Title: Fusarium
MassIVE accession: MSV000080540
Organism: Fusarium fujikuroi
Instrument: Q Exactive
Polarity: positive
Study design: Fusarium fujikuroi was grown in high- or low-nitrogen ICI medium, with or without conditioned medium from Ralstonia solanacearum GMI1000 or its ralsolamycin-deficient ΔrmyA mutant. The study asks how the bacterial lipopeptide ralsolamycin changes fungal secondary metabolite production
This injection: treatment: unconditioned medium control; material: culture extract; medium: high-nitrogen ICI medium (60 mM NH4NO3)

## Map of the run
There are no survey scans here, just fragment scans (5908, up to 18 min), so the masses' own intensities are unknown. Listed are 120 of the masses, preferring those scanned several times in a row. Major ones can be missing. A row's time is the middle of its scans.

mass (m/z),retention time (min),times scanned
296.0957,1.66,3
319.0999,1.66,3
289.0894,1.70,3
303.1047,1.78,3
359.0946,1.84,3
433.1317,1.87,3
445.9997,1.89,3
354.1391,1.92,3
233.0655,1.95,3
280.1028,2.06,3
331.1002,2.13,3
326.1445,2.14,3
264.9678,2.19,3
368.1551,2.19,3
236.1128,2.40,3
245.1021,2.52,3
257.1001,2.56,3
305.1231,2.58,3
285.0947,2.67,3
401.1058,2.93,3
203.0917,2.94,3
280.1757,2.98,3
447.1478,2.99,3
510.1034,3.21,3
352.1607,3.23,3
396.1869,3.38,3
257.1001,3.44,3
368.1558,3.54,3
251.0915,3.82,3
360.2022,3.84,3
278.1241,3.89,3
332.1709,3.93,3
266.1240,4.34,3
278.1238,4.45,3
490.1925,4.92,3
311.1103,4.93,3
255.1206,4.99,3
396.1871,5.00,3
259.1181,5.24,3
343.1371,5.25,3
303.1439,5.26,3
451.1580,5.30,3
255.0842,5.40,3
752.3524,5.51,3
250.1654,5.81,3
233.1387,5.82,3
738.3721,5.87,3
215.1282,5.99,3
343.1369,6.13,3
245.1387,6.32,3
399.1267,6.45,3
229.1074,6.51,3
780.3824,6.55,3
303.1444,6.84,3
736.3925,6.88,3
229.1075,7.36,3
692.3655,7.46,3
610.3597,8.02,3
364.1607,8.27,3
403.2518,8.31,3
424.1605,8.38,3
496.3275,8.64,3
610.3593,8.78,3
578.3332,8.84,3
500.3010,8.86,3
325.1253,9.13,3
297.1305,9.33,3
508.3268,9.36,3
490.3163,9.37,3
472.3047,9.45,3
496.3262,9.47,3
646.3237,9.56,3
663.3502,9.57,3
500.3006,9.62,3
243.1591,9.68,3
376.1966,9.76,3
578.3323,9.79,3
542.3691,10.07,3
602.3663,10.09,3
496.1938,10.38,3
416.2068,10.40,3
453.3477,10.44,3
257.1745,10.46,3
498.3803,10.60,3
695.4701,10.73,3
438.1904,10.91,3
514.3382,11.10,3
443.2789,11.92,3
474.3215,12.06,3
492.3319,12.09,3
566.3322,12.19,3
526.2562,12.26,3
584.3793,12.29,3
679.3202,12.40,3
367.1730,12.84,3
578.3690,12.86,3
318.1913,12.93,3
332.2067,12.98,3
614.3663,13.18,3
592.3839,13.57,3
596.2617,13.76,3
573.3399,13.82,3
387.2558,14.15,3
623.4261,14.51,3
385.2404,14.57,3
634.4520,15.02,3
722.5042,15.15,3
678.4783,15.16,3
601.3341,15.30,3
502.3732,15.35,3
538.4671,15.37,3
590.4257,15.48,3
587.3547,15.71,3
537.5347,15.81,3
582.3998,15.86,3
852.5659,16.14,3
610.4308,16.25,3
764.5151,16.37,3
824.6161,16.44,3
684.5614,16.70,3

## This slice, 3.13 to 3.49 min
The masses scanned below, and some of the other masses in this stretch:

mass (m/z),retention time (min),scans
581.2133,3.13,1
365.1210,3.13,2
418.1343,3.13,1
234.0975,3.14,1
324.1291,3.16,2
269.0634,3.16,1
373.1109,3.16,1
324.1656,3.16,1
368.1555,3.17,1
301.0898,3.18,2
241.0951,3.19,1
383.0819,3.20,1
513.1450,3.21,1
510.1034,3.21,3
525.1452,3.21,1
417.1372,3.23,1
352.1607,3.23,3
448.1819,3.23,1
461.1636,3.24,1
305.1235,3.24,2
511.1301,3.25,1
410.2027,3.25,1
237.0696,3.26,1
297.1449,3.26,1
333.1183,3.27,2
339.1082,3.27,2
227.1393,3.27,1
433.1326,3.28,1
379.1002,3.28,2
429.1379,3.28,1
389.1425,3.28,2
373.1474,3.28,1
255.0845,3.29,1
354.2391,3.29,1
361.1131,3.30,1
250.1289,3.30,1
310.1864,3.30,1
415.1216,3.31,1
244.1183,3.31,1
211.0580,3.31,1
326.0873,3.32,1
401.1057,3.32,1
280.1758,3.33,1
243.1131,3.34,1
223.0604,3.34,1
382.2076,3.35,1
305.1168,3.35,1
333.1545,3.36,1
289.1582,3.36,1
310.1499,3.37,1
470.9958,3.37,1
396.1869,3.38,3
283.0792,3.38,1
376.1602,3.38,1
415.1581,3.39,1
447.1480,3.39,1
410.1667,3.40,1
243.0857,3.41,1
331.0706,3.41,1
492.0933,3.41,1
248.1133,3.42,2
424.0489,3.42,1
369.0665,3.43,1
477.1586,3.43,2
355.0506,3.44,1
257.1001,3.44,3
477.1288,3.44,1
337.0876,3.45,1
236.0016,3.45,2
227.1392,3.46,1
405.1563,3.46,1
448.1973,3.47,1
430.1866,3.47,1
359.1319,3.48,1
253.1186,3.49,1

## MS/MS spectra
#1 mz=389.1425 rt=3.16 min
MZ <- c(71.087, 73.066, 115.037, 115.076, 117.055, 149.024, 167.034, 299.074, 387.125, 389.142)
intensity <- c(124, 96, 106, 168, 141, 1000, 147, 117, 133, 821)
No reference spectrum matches. Ranked ion formulas (unconfirmed): C15H26NaO10+, score 0.19. Low-mass fragments fit 117.055 C5H9O3+, 73.066 C4H9O+, 71.087 C5H11+.

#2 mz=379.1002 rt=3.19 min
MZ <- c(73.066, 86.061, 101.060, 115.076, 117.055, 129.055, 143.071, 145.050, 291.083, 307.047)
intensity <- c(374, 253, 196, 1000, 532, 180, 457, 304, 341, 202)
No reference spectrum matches. No formula scored well. Low-mass fragments fit 129.055 C6H9O3+, 117.055 C5H9O3+, 101.060 C5H9O2+, 86.061 C4H8NO+, 73.066 C4H9O+.

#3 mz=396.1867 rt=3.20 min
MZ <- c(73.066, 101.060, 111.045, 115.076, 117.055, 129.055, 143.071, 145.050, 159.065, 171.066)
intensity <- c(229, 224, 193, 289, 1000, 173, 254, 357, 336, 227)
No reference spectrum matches. No formula scored well. Low-mass fragments fit 129.055 C6H9O3+, 117.055 C5H9O3+, 111.045 C6H7O2+, 101.060 C5H9O2+, 73.066 C4H9O+.

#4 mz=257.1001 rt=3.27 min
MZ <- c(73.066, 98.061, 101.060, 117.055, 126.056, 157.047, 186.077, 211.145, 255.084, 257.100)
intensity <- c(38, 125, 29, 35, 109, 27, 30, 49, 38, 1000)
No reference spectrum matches. No formula scored well. Low-mass fragments fit 126.056 C6H8NO2+, 117.055 C5H9O3+, 101.060 C5H9O2+, 98.061 C5H8NO+, 73.066 C4H9O+.

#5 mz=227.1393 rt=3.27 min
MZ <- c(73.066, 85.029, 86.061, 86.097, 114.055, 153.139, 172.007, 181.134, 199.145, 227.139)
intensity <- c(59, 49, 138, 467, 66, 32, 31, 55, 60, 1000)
Ion C11H19N2O3+, likely [M+H]+ of C11H18N2O3; structure open.
Peak assignments: 227.139 = precursor; 199.145 = C10H19N2O2+ (CO lost); 181.134 = C10H17N2O+ (CH2O2 lost); 153.139 = C9H17N2+ (C2H2O3 lost); 114.055 = C5H8NO2+; 86.097 = C5H12N+; 86.061 = C4H8NO+; 85.029 = C4H5O2+; 73.066 = C4H9O+
Possible structures for C11H18N2O3 [M+H]+ (probability): CCC(C)C1NC(=O)C2C(O)CCN2C1=O (0.06); CC(C)CC1NC(=O)C2C(O)CCN2C1=O (0.04); not listed (0.90)

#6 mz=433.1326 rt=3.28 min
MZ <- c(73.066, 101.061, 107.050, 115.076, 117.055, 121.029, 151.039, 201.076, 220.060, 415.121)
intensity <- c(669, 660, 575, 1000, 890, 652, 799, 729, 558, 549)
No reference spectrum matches. No formula scored well. Low-mass fragments fit 117.055 C5H9O3+, 107.050 C7H7O+, 101.061 C5H9O2+, 73.066 C4H9O+.

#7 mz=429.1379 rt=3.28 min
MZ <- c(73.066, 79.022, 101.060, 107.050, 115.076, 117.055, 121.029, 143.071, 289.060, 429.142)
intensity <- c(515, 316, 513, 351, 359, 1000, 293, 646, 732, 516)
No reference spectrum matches. No formula scored well. Low-mass fragments fit 117.055 C5H9O3+, 115.076 C6H11O2+, 107.050 C7H7O+, 101.060 C5H9O2+, 73.066 C4H9O+.

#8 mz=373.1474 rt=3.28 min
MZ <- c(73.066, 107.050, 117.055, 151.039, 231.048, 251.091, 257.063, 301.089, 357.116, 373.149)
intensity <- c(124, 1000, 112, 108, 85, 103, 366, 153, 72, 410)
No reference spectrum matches. Ranked ion formulas (unconfirmed): C21H25O4S+, score 0.14; C15H26NaO9+, score 0.14. Low-mass fragments fit 117.055 C5H9O3+, 107.050 C7H7O+, 73.066 C4H9O+.

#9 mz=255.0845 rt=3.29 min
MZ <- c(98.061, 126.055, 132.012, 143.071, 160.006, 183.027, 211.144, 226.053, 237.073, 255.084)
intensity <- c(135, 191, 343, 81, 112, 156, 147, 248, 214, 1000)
Tentative composition C10H16NaO6+. This ion alone may not settle the call.

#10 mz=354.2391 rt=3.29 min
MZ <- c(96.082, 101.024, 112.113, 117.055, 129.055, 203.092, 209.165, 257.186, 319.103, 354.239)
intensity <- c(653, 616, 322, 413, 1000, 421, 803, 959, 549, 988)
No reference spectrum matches. Ranked ion formulas (unconfirmed): C18H32N3O4+, score 0.45. Low-mass fragments fit 129.055 C6H9O3+, 117.055 C5H9O3+, 112.113 C7H14N+, 101.024 C4H5O3+, 96.082 C6H10N+.

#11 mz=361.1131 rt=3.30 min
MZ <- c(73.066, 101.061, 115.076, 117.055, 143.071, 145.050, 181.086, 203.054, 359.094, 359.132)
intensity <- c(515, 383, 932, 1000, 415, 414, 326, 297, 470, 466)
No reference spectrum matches. Ranked ion formulas (unconfirmed): C16H17N4O6+, score 0.16. Low-mass fragments fit 117.055 C5H9O3+, 101.061 C5H9O2+, 73.066 C4H9O+.

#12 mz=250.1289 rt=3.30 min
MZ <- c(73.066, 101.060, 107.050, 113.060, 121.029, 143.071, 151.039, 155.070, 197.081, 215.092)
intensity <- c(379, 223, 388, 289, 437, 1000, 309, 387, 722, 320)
Ion C10H20NO6+, likely [M+NH4]+ of C10H16O6; structure open.
Peak assignments: 215.092 = C10H15O5+ (H2O + NH3 lost); 197.081 = C10H13O4+ (2 H2O + NH3 lost); 155.070 = C8H11O3+; 151.039 = C8H7O3+; 121.029 = C7H5O2+; 113.060 = C6H9O2+; 107.050 = C7H7O+; 101.060 = C5H9O2+; 73.066 = C4H9O+

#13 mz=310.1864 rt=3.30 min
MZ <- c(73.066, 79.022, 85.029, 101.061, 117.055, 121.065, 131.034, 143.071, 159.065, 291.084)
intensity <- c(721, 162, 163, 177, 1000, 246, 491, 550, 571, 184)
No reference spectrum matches. Ranked ion formulas (unconfirmed): C13H28NO7+, score 0.65. If right, neutral C13H24O7, [M+NH4]+. If C13H28NO7+: assigned ions: 159.065 C7H11O4+, 131.034 C5H7O4+, 121.065 C8H9O+, 117.055 C5H9O3+, 101.061 C5H9O2+, 85.029 C4H5O2+, 73.066 C4H9O+.

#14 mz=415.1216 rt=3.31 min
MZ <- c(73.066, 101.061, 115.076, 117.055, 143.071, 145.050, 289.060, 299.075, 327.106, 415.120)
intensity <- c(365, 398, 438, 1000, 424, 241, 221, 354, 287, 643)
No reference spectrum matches. No formula scored well. Low-mass fragments fit 117.055 C5H9O3+, 115.076 C6H11O2+, 101.061 C5H9O2+, 73.066 C4H9O+.

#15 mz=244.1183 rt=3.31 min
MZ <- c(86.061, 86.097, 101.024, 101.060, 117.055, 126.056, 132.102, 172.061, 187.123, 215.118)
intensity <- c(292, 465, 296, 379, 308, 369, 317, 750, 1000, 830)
Tentative composition C11H18NO5+. This scan alone may not settle the call.
Peak assignments: 172.061 = C7H10NO4+ (C4H8O lost); 132.102 = C6H14NO2+; 126.056 = C6H8NO2+; 117.055 = C5H9O3+; 101.060 = C5H9O2+; 101.024 = C4H5O3+; 86.097 = C5H12N+; 86.061 = C4H8NO+

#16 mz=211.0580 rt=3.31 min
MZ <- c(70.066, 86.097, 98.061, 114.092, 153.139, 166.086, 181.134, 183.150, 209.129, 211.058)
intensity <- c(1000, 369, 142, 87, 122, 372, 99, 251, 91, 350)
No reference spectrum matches. No formula scored well.

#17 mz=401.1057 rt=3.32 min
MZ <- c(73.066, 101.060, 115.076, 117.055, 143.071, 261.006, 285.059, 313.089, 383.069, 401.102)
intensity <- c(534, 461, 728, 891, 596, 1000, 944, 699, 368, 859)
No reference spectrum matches. No formula scored well. Low-mass fragments fit 117.055 C5H9O3+, 115.076 C6H11O2+, 101.060 C5H9O2+, 73.066 C4H9O+.

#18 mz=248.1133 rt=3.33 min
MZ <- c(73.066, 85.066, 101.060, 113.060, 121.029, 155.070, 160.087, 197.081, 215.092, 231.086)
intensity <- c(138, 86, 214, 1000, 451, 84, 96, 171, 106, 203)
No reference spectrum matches. Ranked ion formulas (unconfirmed): C11H14N5O2+, score 0.15. Low-mass fragments fit 160.087 C9H10N3+, 113.060 C6H9O2+, 101.060 C5H9O2+, 85.066 C5H9O+, 73.066 C4H9O+.

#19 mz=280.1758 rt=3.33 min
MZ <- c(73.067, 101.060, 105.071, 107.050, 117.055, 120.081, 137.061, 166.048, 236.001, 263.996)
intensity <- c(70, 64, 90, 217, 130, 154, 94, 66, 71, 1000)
Tentative composition C12H26NO6+. This scan alone may not settle the call. Much of the strong signal is not assigned to this ion.

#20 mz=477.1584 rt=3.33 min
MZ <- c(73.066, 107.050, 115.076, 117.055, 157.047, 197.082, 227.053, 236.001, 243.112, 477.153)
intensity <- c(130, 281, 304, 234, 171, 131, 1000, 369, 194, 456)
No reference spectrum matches. Ranked ion formulas (unconfirmed): C22H23F2N4O6+, score 0.18. Low-mass fragments fit 117.055 C5H9O3+, 107.050 C7H7O+, 73.066 C4H9O+.

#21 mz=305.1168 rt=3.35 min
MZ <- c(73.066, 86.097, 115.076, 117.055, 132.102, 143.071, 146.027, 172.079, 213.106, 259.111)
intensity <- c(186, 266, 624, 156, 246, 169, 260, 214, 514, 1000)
Ion C12H21N2O5S+, likely [M+H]+ of C12H20N2O5S; structure open.
Peak assignments: 259.111 = C11H19N2O3S+ (CH2O2 lost); 213.106 = C10H17N2OS+ (C2H4O4 lost); 172.079 = C8H14NOS+; 146.027 = C5H8NO2S+; 132.102 = C6H14NO2+; 117.055 = C5H9O3+; 115.076 = C6H11O2+; 86.097 = C5H12N+; 73.066 = C4H9O+

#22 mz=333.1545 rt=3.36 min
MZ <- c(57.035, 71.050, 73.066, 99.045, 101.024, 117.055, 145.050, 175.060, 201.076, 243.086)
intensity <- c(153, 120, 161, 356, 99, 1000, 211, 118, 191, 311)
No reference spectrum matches. Ranked ion formulas (unconfirmed): C15H25O8+, score 0.86. If right, neutral C15H24O8, [M+H]+. If C15H25O8+: assigned ions: 243.086 C11H15O6+, 201.076 C9H13O5+, 175.060 C7H11O5+, 145.050 C6H9O4+, 117.055 C5H9O3+, 101.024 C4H5O3+, 99.045 C5H7O2+, 73.066 C4H9O+, 71.050 C4H7O+, 57.035 C3H5O+.

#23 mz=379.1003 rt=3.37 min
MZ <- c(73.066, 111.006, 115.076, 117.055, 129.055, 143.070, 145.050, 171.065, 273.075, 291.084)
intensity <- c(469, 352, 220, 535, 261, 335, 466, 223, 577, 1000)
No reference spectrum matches. No formula scored well. Low-mass fragments fit 117.055 C5H9O3+, 73.066 C4H9O+.

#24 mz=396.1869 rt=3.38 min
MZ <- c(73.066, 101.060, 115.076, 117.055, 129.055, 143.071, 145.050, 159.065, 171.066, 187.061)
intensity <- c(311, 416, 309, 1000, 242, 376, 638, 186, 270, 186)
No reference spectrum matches. No formula scored well. Low-mass fragments fit 129.055 C6H9O3+, 117.055 C5H9O3+, 115.076 C6H11O2+, 101.060 C5H9O2+, 73.066 C4H9O+.

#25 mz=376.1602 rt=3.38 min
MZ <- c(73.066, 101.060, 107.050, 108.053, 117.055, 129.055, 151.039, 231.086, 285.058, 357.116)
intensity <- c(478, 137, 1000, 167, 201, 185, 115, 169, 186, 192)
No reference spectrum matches. Ranked ion formulas (unconfirmed): C16H26NO9+, score 0.80. If C16H26NO9+: assigned product ions: 231.086 C10H15O6+, 151.039 C8H7O3+, 129.055 C6H9O3+, 117.055 C5H9O3+, 107.050 C7H7O+, 101.060 C5H9O2+, 73.066 C4H9O+.

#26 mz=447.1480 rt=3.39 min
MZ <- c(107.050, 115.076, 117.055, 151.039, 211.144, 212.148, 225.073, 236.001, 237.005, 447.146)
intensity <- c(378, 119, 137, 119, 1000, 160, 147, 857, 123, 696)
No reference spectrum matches. No formula scored well. Low-mass fragments fit 117.055 C5H9O3+, 115.076 C6H11O2+, 107.050 C7H7O+.

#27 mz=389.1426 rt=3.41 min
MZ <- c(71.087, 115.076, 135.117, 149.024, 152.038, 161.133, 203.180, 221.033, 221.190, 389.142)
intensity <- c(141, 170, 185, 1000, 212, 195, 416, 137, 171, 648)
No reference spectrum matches. No formula scored well. Low-mass fragments fit 161.133 C12H17+, 135.117 C10H15+, 71.087 C5H11+.

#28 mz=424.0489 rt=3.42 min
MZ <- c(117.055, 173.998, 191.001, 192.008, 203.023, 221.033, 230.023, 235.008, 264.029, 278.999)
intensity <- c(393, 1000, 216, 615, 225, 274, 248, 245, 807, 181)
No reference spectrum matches. Ranked ion formulas (unconfirmed): C13H20N3O7P2S+, score 0.14. Low-mass fragments fit 117.055 C5H9O3+.

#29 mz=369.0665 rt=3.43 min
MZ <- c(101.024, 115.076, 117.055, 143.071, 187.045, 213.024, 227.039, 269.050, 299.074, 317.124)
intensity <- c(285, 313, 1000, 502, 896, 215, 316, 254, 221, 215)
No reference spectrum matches. No formula scored well. Low-mass fragments fit 117.055 C5H9O3+, 101.024 C4H5O3+.

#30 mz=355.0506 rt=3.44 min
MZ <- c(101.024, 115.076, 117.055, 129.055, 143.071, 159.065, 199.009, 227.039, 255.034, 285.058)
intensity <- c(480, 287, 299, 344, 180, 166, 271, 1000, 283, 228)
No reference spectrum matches. No formula scored well. Low-mass fragments fit 129.055 C6H9O3+, 117.055 C5H9O3+, 115.076 C6H11O2+, 101.024 C4H5O3+.

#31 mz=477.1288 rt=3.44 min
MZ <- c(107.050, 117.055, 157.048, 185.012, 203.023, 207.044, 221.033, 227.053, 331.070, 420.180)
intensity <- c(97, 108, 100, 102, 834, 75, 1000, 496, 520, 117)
Reads as metal adduct ion.

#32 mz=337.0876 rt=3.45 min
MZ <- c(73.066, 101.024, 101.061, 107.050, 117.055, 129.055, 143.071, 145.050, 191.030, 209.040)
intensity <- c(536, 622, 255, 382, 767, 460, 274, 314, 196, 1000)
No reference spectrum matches. Ranked ion formulas (unconfirmed): C11H17N2O10+, score 0.66. If right, neutral C11H16N2O10, [M+H]+. If C11H17N2O10+: assigned product ions: 209.040 C5H9N2O7+, 191.030 C5H7N2O6+, 145.050 C6H9O4+, 129.055 C6H9O3+, 117.055 C5H9O3+, 107.050 C7H7O+, 101.061 C5H9O2+, 101.024 C4H5O3+, 73.066 C4H9O+. Mass differences fit C6H10O4 to 191.030.

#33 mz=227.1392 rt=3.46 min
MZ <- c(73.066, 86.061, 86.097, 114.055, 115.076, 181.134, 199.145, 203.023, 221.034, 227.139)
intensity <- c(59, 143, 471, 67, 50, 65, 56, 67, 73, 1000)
Ion C11H19N2O3+, likely [M+H]+ of C11H18N2O3; structure open.
Peak assignments: 227.139 = precursor; 199.145 = C10H19N2O2+ (CO lost); 181.134 = C10H17N2O+ (CH2O2 lost); 115.076 = C6H11O2+; 114.055 = C5H8NO2+; 86.097 = C5H12N+; 86.061 = C4H8NO+; 73.066 = C4H9O+
Possible structures for C11H18N2O3 [M+H]+ (probability): CCC(C)C1NC(=O)C2C(O)CCN2C1=O (0.06); CC(C)CC1NC(=O)C2C(O)CCN2C1=O (0.04); not listed (0.90)

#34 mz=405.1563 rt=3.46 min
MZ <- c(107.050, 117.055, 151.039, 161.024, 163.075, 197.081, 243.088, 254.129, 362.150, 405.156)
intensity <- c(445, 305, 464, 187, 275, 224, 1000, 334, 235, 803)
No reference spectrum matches. No formula scored well. Low-mass fragments fit 117.055 C5H9O3+, 107.050 C7H7O+.

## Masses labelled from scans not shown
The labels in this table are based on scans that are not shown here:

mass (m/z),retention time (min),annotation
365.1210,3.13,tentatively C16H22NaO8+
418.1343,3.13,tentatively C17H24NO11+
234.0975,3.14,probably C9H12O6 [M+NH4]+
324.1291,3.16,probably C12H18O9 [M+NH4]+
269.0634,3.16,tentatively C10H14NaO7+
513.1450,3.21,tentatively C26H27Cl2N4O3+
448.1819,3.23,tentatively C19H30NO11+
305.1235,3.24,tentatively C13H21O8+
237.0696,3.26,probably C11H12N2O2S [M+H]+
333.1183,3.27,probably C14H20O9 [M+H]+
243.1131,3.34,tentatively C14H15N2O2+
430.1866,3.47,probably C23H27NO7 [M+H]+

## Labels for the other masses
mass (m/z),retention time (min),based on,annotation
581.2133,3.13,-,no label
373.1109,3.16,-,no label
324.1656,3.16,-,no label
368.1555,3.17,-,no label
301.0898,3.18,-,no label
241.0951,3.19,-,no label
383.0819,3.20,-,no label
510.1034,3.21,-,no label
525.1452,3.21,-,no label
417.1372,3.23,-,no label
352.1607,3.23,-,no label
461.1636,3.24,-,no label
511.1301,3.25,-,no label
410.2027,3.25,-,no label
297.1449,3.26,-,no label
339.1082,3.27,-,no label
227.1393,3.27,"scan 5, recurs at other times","probably C11H18N2O3 [M+H]+ (perhaps background, or a peak's tail)"
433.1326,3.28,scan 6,no label
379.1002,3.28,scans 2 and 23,no label
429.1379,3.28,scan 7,no label
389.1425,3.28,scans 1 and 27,no label
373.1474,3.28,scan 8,no label
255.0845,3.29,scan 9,tentatively C10H16NaO6+
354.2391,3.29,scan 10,no label
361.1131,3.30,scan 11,no label
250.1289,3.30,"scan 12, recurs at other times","probably C10H16O6 [M+NH4]+ (perhaps background, or a peak's tail)"
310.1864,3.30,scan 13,no label
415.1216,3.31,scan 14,no label
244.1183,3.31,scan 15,tentatively C11H18NO5+
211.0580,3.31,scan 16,no label
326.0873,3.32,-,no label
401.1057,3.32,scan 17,no label
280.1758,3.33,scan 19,tentatively C12H26NO6+ (the spectrum may be mixed)
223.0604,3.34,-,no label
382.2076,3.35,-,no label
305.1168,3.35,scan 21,probably C12H20N2O5S [M+H]+
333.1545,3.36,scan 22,no label
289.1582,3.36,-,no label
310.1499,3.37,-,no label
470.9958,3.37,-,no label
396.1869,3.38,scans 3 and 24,no label
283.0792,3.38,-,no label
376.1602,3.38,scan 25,no label
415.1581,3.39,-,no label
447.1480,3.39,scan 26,no label
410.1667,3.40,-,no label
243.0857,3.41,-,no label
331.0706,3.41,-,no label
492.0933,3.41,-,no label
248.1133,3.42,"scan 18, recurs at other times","no label (perhaps background, or a peak's tail)"
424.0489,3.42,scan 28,no label
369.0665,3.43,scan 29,no label
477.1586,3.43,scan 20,no label
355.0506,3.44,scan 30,no label
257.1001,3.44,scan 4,no label
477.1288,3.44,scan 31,probably a metal adduct ion
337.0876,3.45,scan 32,no label
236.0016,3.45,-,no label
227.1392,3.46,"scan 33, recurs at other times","probably C11H18N2O3 [M+H]+ (perhaps background, or a peak's tail)"
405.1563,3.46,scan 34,no label
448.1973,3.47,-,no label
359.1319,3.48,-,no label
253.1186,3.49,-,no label